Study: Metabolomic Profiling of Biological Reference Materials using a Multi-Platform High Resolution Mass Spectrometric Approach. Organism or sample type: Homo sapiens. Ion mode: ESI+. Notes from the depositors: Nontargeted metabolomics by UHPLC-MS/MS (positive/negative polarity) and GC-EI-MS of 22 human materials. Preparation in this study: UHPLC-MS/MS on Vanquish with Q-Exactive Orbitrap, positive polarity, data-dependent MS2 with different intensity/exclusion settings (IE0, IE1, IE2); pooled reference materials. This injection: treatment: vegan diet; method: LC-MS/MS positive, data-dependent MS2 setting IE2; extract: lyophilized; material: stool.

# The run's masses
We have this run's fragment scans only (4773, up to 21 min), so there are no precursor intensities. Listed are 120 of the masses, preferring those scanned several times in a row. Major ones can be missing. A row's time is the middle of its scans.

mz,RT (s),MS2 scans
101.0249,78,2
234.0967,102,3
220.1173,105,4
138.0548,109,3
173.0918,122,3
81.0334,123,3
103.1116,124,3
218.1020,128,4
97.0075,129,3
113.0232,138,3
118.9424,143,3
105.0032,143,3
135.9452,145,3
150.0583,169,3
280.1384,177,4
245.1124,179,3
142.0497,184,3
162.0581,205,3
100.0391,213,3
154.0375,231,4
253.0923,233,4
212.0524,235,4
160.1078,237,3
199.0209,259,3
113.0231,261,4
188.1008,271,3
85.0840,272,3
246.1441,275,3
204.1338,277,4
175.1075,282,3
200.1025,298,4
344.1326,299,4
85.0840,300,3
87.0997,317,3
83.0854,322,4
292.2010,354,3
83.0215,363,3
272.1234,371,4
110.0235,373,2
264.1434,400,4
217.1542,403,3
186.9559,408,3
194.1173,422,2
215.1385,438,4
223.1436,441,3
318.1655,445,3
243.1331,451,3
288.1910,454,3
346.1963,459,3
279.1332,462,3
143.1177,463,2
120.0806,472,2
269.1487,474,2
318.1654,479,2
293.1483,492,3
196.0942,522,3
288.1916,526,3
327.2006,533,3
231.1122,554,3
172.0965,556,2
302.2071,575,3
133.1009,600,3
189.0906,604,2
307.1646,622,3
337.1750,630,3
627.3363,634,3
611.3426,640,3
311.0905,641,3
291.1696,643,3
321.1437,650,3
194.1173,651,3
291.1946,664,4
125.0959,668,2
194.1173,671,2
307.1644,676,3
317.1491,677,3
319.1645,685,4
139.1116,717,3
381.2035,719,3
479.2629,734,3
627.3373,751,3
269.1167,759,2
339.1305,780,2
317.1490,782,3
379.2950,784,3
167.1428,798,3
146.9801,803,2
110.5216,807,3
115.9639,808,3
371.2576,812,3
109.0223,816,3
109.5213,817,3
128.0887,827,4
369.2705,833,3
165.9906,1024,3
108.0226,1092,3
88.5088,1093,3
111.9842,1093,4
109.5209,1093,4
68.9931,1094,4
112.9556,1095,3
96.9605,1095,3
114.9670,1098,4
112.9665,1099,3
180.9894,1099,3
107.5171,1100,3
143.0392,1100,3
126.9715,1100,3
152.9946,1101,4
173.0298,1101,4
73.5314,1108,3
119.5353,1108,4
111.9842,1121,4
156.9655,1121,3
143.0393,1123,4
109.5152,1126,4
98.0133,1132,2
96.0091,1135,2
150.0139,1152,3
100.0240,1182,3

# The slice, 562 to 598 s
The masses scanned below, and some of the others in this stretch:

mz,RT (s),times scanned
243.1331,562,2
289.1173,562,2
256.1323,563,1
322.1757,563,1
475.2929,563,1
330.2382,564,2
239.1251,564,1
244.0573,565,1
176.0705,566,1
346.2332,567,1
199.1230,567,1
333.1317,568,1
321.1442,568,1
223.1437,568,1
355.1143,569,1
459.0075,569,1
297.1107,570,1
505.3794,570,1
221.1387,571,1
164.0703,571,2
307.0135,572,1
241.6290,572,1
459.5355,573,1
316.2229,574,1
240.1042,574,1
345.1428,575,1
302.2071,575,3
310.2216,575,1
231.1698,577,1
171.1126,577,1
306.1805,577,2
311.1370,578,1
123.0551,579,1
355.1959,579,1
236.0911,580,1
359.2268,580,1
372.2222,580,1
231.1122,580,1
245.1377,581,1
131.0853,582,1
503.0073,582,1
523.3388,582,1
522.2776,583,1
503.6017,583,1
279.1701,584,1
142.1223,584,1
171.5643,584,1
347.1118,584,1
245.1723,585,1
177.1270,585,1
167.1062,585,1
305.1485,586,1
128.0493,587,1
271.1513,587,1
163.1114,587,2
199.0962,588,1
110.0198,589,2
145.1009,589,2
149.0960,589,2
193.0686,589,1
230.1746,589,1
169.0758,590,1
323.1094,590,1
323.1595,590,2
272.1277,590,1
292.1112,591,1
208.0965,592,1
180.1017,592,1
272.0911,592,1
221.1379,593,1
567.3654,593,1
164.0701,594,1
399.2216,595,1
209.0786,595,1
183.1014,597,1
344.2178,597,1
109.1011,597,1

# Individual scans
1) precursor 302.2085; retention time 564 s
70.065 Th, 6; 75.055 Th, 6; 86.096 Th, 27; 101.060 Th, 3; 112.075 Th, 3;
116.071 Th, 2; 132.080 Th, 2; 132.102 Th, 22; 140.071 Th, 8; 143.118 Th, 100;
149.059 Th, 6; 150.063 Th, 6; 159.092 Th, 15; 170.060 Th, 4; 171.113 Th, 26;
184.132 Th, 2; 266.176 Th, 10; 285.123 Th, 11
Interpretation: C14H28N3O4+; most likely C14H27N3O4 as [M+H]+. No structure assigned.
Possible structures for C14H27N3O4 [M+H]+ (probability):
- Gly-Ile-Ile, CCC(C)C(NC(=O)C(NC(=O)CN)C(C)CC)C(=O)O, p=0.17
- Gly-Leu-Ile, CCC(C)C(NC(=O)C(CC(C)C)NC(=O)CN)C(=O)O, p=0.05
- Gly-Ile-Leu, CCC(C)C(NC(=O)CN)C(=O)NC(CC(C)C)C(=O)O, p=0.04
- other, p=0.74
Annotated peaks:
- 171.113 C8H15N2O2+
- 159.092 C10H11N2+
- 149.059 C9H9O2+
- 143.118 C7H15N2O+
- 140.071 C7H10NO2+
- 132.102 C6H14NO2+
- 86.096 C5H12N+
- 75.055 C2H7N2O+
- 70.065 C4H8N+

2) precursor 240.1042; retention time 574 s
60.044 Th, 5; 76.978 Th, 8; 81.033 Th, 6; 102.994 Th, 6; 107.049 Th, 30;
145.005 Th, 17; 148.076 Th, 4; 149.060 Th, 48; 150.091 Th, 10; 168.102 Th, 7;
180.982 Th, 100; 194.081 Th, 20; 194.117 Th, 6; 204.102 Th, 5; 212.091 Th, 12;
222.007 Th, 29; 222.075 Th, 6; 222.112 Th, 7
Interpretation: Small ions: 150.091 C9H12NO+, 107.049 C7H7O+, 81.033 C5H5O+, 60.044 C2H6NO+.

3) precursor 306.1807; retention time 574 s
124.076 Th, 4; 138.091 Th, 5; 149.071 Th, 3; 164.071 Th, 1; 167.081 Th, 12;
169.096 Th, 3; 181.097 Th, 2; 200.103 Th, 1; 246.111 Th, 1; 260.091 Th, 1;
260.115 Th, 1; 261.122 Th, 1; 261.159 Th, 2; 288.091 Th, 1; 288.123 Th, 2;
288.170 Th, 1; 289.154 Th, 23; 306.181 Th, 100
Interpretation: Composition C16H24N3O3+; not identified further.
Annotated peaks:
- 306.181 C16H24N3O3+ (precursor)
- 289.154 C16H21N2O3+ loss of NH3
- 288.170 C16H22N3O2+ loss of H2O
- 261.159 C15H21N2O2+ loss of CH3NO
- 261.122 C14H17N2O3+ loss of C2H7N
- 246.111 C14H16NO3+ loss of C2H8N2
- 200.103 C8H14N3O3+
- 181.097 C9H13N2O2+
- 169.096 C8H13N2O2+
- 167.081 C8H11N2O2+
- 149.071 C8H9N2O+
- 138.091 C8H12NO+
- 124.076 C7H10NO+

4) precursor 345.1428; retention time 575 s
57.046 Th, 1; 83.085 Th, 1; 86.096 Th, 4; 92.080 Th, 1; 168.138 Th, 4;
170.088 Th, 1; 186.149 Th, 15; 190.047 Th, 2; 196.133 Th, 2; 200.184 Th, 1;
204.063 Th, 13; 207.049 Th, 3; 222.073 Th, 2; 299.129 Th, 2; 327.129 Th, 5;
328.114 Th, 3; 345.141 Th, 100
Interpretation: Small ions: 168.138 C10H18NO+, 86.096 C5H12N+, 83.085 C6H11+. Possible markers: 86.096 (leucine or isoleucine immonium).

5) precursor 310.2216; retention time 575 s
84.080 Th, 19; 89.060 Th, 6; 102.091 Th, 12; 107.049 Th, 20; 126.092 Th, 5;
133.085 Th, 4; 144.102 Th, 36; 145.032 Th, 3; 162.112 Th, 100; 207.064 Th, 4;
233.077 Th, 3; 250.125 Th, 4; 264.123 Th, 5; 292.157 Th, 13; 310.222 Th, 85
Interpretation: Ranked ion formulas (unconfirmed): C14H32NO6+ 0.80. Under C14H32NO6+: assigned ions: 162.112 C7H16NO3+, 107.049 C7H7O+, 89.060 C4H9O2+.

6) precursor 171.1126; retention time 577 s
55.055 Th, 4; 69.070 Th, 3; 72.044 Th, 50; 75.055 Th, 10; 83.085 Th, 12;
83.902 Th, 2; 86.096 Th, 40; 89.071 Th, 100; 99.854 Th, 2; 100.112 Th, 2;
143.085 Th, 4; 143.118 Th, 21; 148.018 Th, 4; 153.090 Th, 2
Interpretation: Composition C8H15N2O2+; not identified further.
Annotated peaks:
- 143.118 C7H15N2O+ loss of CO
- 89.071 C3H9N2O+ loss of C5H6O
- 86.096 C5H12N+ loss of C3H3NO2
- 83.085 C6H11+ loss of C2H4N2O2
- 75.055 C2H7N2O+ loss of C6H8O
- 72.044 C3H6NO+ loss of C5H9NO
- 55.055 C4H7+

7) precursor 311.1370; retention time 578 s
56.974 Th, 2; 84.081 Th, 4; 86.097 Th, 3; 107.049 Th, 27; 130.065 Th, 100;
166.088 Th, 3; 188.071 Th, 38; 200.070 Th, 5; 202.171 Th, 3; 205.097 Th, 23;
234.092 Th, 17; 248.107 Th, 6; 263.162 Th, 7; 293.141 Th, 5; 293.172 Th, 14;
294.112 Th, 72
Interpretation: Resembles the [M+H]+ spectrum of a known compound (O=C(O)C(Cc1c[nH]c2ccccc12)NCc1ccco1, m/z 285.1234); the precursor differs by +C2H2. Likely C18H18N2O3, observed as [M+H]+. Treat the relationship as a lead only.
Annotated peaks:
- 294.112 C18H16NO3+ loss of NH3
- 248.107 C17H14NO+ loss of CH5NO2
- 234.092 C16H12NO+ loss of C2H7NO2
- 200.070 C12H10NO2+
- 188.071 C11H10NO2+
- 130.065 C9H8N+
- 107.049 C7H7O+

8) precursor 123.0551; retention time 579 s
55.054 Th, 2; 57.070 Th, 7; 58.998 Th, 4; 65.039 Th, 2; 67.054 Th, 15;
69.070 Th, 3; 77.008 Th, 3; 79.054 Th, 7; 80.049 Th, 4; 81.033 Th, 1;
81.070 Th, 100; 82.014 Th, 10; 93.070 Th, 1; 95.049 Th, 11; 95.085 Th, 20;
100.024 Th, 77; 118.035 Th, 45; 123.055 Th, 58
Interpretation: Ion formula probably C6H7N2O+. Much of the strong signal is not assigned to this ion.

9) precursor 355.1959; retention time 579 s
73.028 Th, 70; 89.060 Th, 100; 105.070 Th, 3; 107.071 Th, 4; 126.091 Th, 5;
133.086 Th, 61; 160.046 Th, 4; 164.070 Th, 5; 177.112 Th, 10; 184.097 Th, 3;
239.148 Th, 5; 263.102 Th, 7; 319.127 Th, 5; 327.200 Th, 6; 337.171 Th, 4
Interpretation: C15H31O9+; most likely C15H30O9 as [M+H]+. No structure assigned. Class: Carboxylic acids and derivatives.
Possible structures for C15H30O9 [M+H]+ (probability):
- O=COCCOCCOCCOCCOCCOCCOCCO (in silico), p=0.22
- other, p=0.78
Annotated peaks:
- 327.200 C14H31O8+ loss of CO
- 239.148 C10H23O6+
- 177.112 C8H17O4+
- 133.086 C6H13O3+
- 107.071 C4H11O3+
- 89.060 C4H9O2+
- 73.028 C3H5O2+

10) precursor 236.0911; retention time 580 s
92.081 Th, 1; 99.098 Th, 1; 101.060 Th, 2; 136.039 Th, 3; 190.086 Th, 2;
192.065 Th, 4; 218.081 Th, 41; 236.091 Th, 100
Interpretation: Composition C12H14NO4+; not identified further.
Annotated peaks:
- 236.091 C12H14NO4+ (precursor)
- 218.081 C12H12NO3+ loss of H2O
- 192.065 C10H10NO3+ loss of C2H4O
- 190.086 C11H12NO2+ loss of CH2O2
- 136.039 C7H6NO2+

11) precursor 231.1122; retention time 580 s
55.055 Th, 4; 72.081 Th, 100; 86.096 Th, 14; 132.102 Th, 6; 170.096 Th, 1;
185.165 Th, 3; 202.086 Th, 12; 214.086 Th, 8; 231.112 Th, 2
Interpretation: C13H15N2O2+; most likely C13H14N2O2 as [M+H]+. No structure assigned. This scan alone may not settle the call.
Annotated peaks:
- 231.112 C13H15N2O2+ (precursor)
- 214.086 C13H12NO2+ loss of NH3
- 202.086 C12H12NO2+ loss of CH3N
- 72.081 C4H10N+
- 55.055 C4H7+

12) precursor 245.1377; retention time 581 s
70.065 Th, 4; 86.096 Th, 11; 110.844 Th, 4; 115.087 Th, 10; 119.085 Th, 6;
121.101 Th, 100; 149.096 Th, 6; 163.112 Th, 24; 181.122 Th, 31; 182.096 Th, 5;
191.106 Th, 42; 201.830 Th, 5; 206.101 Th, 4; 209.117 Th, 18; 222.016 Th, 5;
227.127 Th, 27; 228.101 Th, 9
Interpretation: Mass differences fit H2O to 227.127, 2 H2O to 209.117, 3 H2O to 191.106, CH2O2 + H2O to 181.122. Small ions: 121.101 C9H13+, 115.087 C5H11N2O+, 86.096 C5H12N+.

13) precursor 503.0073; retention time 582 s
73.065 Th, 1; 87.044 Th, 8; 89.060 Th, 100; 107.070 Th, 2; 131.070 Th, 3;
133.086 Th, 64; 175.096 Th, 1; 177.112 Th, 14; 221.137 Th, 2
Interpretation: Small ions: 133.086 C6H13O3+, 89.060 C4H9O2+, 87.044 C4H7O2+. Possible markers: 133.086 (polyethylene glycol unit), 89.060 (polyethylene glycol unit).

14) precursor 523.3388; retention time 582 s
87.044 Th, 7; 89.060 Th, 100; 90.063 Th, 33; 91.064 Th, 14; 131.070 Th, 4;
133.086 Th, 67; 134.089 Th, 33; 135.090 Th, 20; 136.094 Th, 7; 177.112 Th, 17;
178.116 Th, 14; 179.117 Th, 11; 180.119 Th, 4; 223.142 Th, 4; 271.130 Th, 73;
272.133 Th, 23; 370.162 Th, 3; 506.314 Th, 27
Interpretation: Small ions: 133.086 C6H13O3+, 89.060 C4H9O2+, 87.044 C4H7O2+. Possible markers: 133.086 (polyethylene glycol unit), 89.060 (polyethylene glycol unit).

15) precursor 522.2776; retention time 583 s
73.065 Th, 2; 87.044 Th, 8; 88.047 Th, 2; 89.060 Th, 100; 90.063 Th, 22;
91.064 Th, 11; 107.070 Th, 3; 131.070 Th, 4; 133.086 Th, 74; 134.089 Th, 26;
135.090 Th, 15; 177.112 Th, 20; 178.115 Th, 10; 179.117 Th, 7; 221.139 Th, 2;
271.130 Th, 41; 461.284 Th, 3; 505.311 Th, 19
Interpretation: Small ions: 133.086 C6H13O3+, 89.060 C4H9O2+, 87.044 C4H7O2+. Possible markers: 133.086 (polyethylene glycol unit), 89.060 (polyethylene glycol unit).

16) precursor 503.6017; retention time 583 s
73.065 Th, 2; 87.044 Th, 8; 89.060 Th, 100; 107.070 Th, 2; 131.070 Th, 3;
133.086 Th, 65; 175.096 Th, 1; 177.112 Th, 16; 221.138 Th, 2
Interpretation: Small ions: 133.086 C6H13O3+, 89.060 C4H9O2+, 87.044 C4H7O2+. Possible markers: 133.086 (polyethylene glycol unit), 89.060 (polyethylene glycol unit).

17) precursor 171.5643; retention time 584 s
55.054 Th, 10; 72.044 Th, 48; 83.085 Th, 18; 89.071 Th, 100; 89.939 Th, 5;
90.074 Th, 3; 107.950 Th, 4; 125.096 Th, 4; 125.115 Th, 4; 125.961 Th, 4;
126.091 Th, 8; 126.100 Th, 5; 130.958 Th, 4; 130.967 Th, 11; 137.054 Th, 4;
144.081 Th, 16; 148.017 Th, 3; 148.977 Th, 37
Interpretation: Unknown.

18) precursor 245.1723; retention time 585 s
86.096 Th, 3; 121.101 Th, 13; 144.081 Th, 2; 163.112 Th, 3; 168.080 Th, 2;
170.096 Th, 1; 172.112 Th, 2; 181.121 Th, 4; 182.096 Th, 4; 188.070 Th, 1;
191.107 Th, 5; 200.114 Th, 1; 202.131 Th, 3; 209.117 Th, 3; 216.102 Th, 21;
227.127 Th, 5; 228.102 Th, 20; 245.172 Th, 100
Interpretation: Small ions: 86.096 C5H12N+.

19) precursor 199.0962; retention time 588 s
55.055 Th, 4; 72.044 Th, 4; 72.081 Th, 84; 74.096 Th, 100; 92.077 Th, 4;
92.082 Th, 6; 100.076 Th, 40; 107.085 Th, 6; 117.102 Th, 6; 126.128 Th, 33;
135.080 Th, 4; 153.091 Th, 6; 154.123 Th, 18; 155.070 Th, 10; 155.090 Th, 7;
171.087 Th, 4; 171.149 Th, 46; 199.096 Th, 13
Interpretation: Ion formula probably C10H15O4+. This scan alone may not settle the call. Much of the strong signal is not assigned to this ion.

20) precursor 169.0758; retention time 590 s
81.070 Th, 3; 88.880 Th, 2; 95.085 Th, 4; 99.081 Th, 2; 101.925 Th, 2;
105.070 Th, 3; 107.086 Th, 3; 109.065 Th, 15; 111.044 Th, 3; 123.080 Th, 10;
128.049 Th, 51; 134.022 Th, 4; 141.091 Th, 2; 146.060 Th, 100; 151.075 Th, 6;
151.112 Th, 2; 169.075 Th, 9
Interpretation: Likely calcium adduct ion: CaC5H13N4+.

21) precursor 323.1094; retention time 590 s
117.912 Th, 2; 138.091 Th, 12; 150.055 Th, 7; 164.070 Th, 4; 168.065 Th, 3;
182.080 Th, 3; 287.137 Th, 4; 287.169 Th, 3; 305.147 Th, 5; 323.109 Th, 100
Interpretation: Small ions: 138.091 C8H12NO+.

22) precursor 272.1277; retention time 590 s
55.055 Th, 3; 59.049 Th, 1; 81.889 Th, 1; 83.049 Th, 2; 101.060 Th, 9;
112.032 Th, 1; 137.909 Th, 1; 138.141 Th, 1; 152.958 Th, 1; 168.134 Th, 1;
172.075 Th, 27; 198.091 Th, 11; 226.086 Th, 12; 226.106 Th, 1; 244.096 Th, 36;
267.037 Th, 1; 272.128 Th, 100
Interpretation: Composition C16H18NO3+; not identified further.
Annotated peaks:
- 272.128 C16H18NO3+ (precursor)
- 244.096 C14H14NO3+ loss of C2H4
- 226.086 C14H12NO2+ loss of C2H6O
- 198.091 C13H12NO+ loss of C3H6O2
- 172.075 C11H10NO+
- 101.060 C5H9O2+
- 83.049 C5H7O+
- 55.055 C4H7+

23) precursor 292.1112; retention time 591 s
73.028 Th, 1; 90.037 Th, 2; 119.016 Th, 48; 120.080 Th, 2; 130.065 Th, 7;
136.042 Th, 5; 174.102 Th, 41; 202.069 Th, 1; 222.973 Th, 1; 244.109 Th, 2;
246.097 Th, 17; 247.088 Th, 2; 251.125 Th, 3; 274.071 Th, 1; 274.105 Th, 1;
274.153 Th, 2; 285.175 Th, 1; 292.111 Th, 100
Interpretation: C14H18N3O2S+; most likely C14H17N3O2S as [M+H]+. No structure assigned.
Annotated peaks:
- 292.111 C14H18N3O2S+ (precursor)
- 174.102 C10H12N3+
- 136.042 C4H10NO2S+
- 130.065 C9H8N+
- 119.016 C4H7O2S+

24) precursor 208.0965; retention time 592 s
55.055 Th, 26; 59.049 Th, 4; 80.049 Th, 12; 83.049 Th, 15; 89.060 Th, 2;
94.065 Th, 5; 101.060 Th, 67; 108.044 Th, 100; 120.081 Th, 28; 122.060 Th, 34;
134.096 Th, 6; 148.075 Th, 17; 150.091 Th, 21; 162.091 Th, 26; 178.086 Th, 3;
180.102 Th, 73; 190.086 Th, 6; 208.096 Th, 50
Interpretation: Composition C11H14NO3+; not identified further.
Possible structures (probability):
- 5-[2-formyl-5-(hydroxymethyl)pyrrol-1-yl]pentanoic acid, O=Cc1ccc(CO)n1CCCCC(=O)O as [M+H-H2O]+ (in silico), p=0.06
- CC(C)C1C(=O)OCc2ccc(C=O)n21 as [M+H]+, p=0.06
- CC(CC(=O)O)Cn1c(C=O)ccc1CO as [M+H-H2O]+ (in silico), p=0.03
- other, p=0.85
Annotated peaks:
- 208.096 C11H14NO3+ (precursor)
- 190.086 C11H12NO2+ loss of H2O
- 180.102 C10H14NO2+ loss of CO
- 162.091 C10H12NO+ loss of CH2O2
- 150.091 C9H12NO+ loss of C2H2O2
- 148.075 C9H10NO+ loss of C2H4O2
- 134.096 C9H12N+ loss of C2H2O3
- 122.060 C7H8NO+ loss of C4H6O2
- 120.081 C8H10N+ loss of C3H4O3
- 108.044 C6H6NO+
- 101.060 C5H9O2+
- 94.065 C6H8N+
- 83.049 C5H7O+
- 80.049 C5H6N+
- 59.049 C3H7O+
- 55.055 C4H7+

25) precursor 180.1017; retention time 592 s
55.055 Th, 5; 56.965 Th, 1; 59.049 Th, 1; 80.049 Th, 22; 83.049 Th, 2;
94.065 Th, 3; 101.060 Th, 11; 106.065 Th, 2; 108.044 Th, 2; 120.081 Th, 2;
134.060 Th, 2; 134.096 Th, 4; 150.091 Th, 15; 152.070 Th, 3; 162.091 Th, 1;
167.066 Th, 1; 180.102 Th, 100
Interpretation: Composition C10H14NO2+; not identified further.
Annotated peaks:
- 180.102 C10H14NO2+ (precursor)
- 162.091 C10H12NO+ loss of H2O
- 152.070 C8H10NO2+ loss of C2H4
- 150.091 C9H12NO+ loss of CH2O
- 134.096 C9H12N+ loss of CH2O2
- 134.060 C8H8NO+ loss of C2H6O
- 120.081 C8H10N+ loss of C2H4O2
- 108.044 C6H6NO+ loss of C4H8O
- 106.065 C7H8N+ loss of C3H6O2
- 101.060 C5H9O2+ loss of C5H5N
- 94.065 C6H8N+ loss of C4H6O2
- 83.049 C5H7O+ loss of C5H7NO
- 80.049 C5H6N+
- 59.049 C3H7O+
- 55.055 C4H7+

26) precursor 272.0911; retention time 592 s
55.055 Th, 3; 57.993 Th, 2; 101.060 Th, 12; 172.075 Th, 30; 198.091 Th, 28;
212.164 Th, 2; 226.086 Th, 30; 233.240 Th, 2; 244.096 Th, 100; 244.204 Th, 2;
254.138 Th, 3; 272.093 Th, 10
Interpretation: Composition C15H14NO4+; not identified further. Class: Carboxylic acids and derivatives.
Possible structures for C15H13NO4 [M+H]+ (probability):
- O=Cc1ccc2n1C(Cc1ccc(O)cc1)C(=O)OC2, p=0.11
- other, p=0.89
Annotated peaks:
- 272.093 C15H14NO4+ (precursor)
- 244.096 C14H14NO3+ loss of CO
- 226.086 C14H12NO2+ loss of CH2O2
- 198.091 C13H12NO+ loss of C2H2O3
- 172.075 C11H10NO+
- 101.060 C5H9O2+

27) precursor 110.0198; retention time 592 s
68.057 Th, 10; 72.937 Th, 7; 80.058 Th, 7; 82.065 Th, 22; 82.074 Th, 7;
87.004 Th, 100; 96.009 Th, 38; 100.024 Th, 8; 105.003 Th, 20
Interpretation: Likely inorganic or metal-containing ion. This scan alone may not settle the call.

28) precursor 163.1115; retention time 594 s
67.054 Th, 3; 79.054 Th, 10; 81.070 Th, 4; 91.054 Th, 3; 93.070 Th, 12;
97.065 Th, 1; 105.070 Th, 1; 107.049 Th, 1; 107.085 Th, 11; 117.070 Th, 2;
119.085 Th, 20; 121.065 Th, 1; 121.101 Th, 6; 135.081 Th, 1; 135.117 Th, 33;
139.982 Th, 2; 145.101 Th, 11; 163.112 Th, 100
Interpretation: Composition C11H15O+; not identified further.
Annotated peaks:
- 163.112 C11H15O+ (precursor)
- 145.101 C11H13+ loss of H2O
- 135.117 C10H15+ loss of CO
- 121.101 C9H13+ loss of C2H2O
- 119.085 C9H11+ loss of C2H4O
- 117.070 C9H9+ loss of C2H6O
- 107.085 C8H11+ loss of C3H4O
- 93.070 C7H9+ loss of C4H6O
- 91.054 C7H7+ loss of C4H8O
- 81.070 C6H9+ loss of C5H6O
- 79.054 C6H7+ loss of C5H8O
- 67.054 C5H7+ loss of C6H8O

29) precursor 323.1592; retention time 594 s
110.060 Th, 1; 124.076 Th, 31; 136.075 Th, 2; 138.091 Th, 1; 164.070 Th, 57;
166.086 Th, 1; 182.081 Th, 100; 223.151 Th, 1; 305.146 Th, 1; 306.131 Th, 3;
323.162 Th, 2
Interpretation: Ion formula probably C16H23N2O5+.
Annotated peaks:
- 323.162 C16H23N2O5+ (precursor)
- 182.081 C9H12NO3+
- 164.070 C9H10NO2+
- 124.076 C7H10NO+

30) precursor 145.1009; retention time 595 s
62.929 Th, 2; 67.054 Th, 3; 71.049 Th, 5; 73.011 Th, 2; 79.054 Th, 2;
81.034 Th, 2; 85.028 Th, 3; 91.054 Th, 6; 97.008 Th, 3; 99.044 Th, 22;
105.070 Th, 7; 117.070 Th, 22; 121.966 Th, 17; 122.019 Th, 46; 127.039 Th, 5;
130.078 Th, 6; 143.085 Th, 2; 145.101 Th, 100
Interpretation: Ion formula probably C11H13+.

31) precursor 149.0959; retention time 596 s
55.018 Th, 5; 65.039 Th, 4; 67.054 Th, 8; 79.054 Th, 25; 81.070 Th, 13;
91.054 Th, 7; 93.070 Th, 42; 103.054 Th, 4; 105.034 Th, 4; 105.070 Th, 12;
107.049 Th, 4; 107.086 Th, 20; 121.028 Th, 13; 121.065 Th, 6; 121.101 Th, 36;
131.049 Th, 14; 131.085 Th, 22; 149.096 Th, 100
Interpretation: Composition C10H13O+; not identified further.
Annotated peaks:
- 149.096 C10H13O+ (precursor)
- 131.085 C10H11+ loss of H2O
- 121.101 C9H13+ loss of CO
- 121.065 C8H9O+ loss of C2H4
- 107.086 C8H11+ loss of C2H2O
- 107.049 C7H7O+ loss of C3H6
- 105.070 C8H9+ loss of C2H4O
- 105.034 C7H5O+ loss of C3H8
- 103.054 C8H7+ loss of C2H6O
- 93.070 C7H9+ loss of C3H4O
- 91.054 C7H7+ loss of C3H6O
- 81.070 C6H9+ loss of C4H4O
- 79.054 C6H7+ loss of C4H6O
- 67.054 C5H7+ loss of C5H6O
- 65.039 C5H5+ loss of C5H8O
- 55.018 C3H3O+ loss of C7H10

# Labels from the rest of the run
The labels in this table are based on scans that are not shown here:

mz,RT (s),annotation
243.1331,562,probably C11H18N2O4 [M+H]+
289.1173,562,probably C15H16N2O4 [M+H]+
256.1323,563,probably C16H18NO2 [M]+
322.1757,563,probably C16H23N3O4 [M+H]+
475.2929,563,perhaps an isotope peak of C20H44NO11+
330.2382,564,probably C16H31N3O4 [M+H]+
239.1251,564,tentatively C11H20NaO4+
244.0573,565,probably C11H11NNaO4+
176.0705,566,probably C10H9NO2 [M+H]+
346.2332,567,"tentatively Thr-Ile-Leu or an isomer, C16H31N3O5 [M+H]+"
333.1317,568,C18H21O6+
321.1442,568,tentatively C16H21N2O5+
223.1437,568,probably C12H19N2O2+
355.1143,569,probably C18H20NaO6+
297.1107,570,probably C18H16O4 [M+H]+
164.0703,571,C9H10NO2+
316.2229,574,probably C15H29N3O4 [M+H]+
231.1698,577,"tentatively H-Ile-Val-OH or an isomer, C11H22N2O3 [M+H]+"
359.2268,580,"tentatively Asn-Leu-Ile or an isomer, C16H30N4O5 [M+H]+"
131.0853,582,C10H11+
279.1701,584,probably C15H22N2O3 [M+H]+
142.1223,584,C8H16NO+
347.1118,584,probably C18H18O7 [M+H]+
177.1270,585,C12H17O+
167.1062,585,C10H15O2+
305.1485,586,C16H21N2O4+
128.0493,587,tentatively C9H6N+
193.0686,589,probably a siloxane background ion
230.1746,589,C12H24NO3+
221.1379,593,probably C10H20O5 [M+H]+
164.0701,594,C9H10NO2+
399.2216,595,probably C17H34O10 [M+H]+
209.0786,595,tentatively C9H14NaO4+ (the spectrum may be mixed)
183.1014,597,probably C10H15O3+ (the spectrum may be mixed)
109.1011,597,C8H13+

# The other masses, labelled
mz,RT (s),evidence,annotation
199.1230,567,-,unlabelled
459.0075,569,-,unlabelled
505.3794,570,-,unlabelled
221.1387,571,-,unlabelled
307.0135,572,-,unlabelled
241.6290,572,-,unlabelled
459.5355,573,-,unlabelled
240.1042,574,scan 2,unlabelled
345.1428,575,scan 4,unlabelled
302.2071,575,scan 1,probably C14H27N3O4 [M+H]+
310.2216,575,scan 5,unlabelled
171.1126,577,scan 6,C8H15N2O2+
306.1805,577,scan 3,C16H24N3O3+
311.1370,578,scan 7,probably C18H18N2O3 [M+H]+
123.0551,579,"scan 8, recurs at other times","tentatively C6H7N2O+ (the spectrum may be mixed) (perhaps background, or a peak's tail)"
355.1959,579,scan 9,probably C15H30O9 [M+H]+
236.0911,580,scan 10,C12H14NO4+
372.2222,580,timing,probably [M+NH4]+ of the molecule that gives 355.1959 (C15H30O9)
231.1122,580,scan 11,probably C13H14N2O2 [M+H]+
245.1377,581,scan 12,unlabelled
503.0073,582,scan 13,unlabelled
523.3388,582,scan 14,unlabelled
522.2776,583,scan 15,unlabelled
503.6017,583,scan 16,unlabelled
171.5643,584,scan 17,unlabelled
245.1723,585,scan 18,unlabelled
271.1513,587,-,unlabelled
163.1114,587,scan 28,C11H15O+
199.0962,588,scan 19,tentatively C10H15O4+ (the spectrum may be mixed)
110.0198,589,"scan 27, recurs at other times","probably an inorganic or metal-containing ion (perhaps background, or a peak's tail)"
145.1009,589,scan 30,tentatively C11H13+
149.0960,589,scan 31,C10H13O+
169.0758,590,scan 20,probably a calcium adduct ion
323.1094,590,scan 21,unlabelled
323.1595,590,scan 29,tentatively C16H23N2O5+
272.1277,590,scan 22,C16H18NO3+
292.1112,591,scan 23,probably C14H17N3O2S [M+H]+
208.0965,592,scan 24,C11H14NO3+
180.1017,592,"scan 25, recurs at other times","C10H14NO2+ (perhaps background, or a peak's tail)"
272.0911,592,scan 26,C15H14NO4+
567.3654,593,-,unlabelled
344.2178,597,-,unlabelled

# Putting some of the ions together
- At 579 s, 2 masses probably come from one molecule, C15H30O9: 355.1959 [M+H]+ and 372.2222 [M+NH4]+.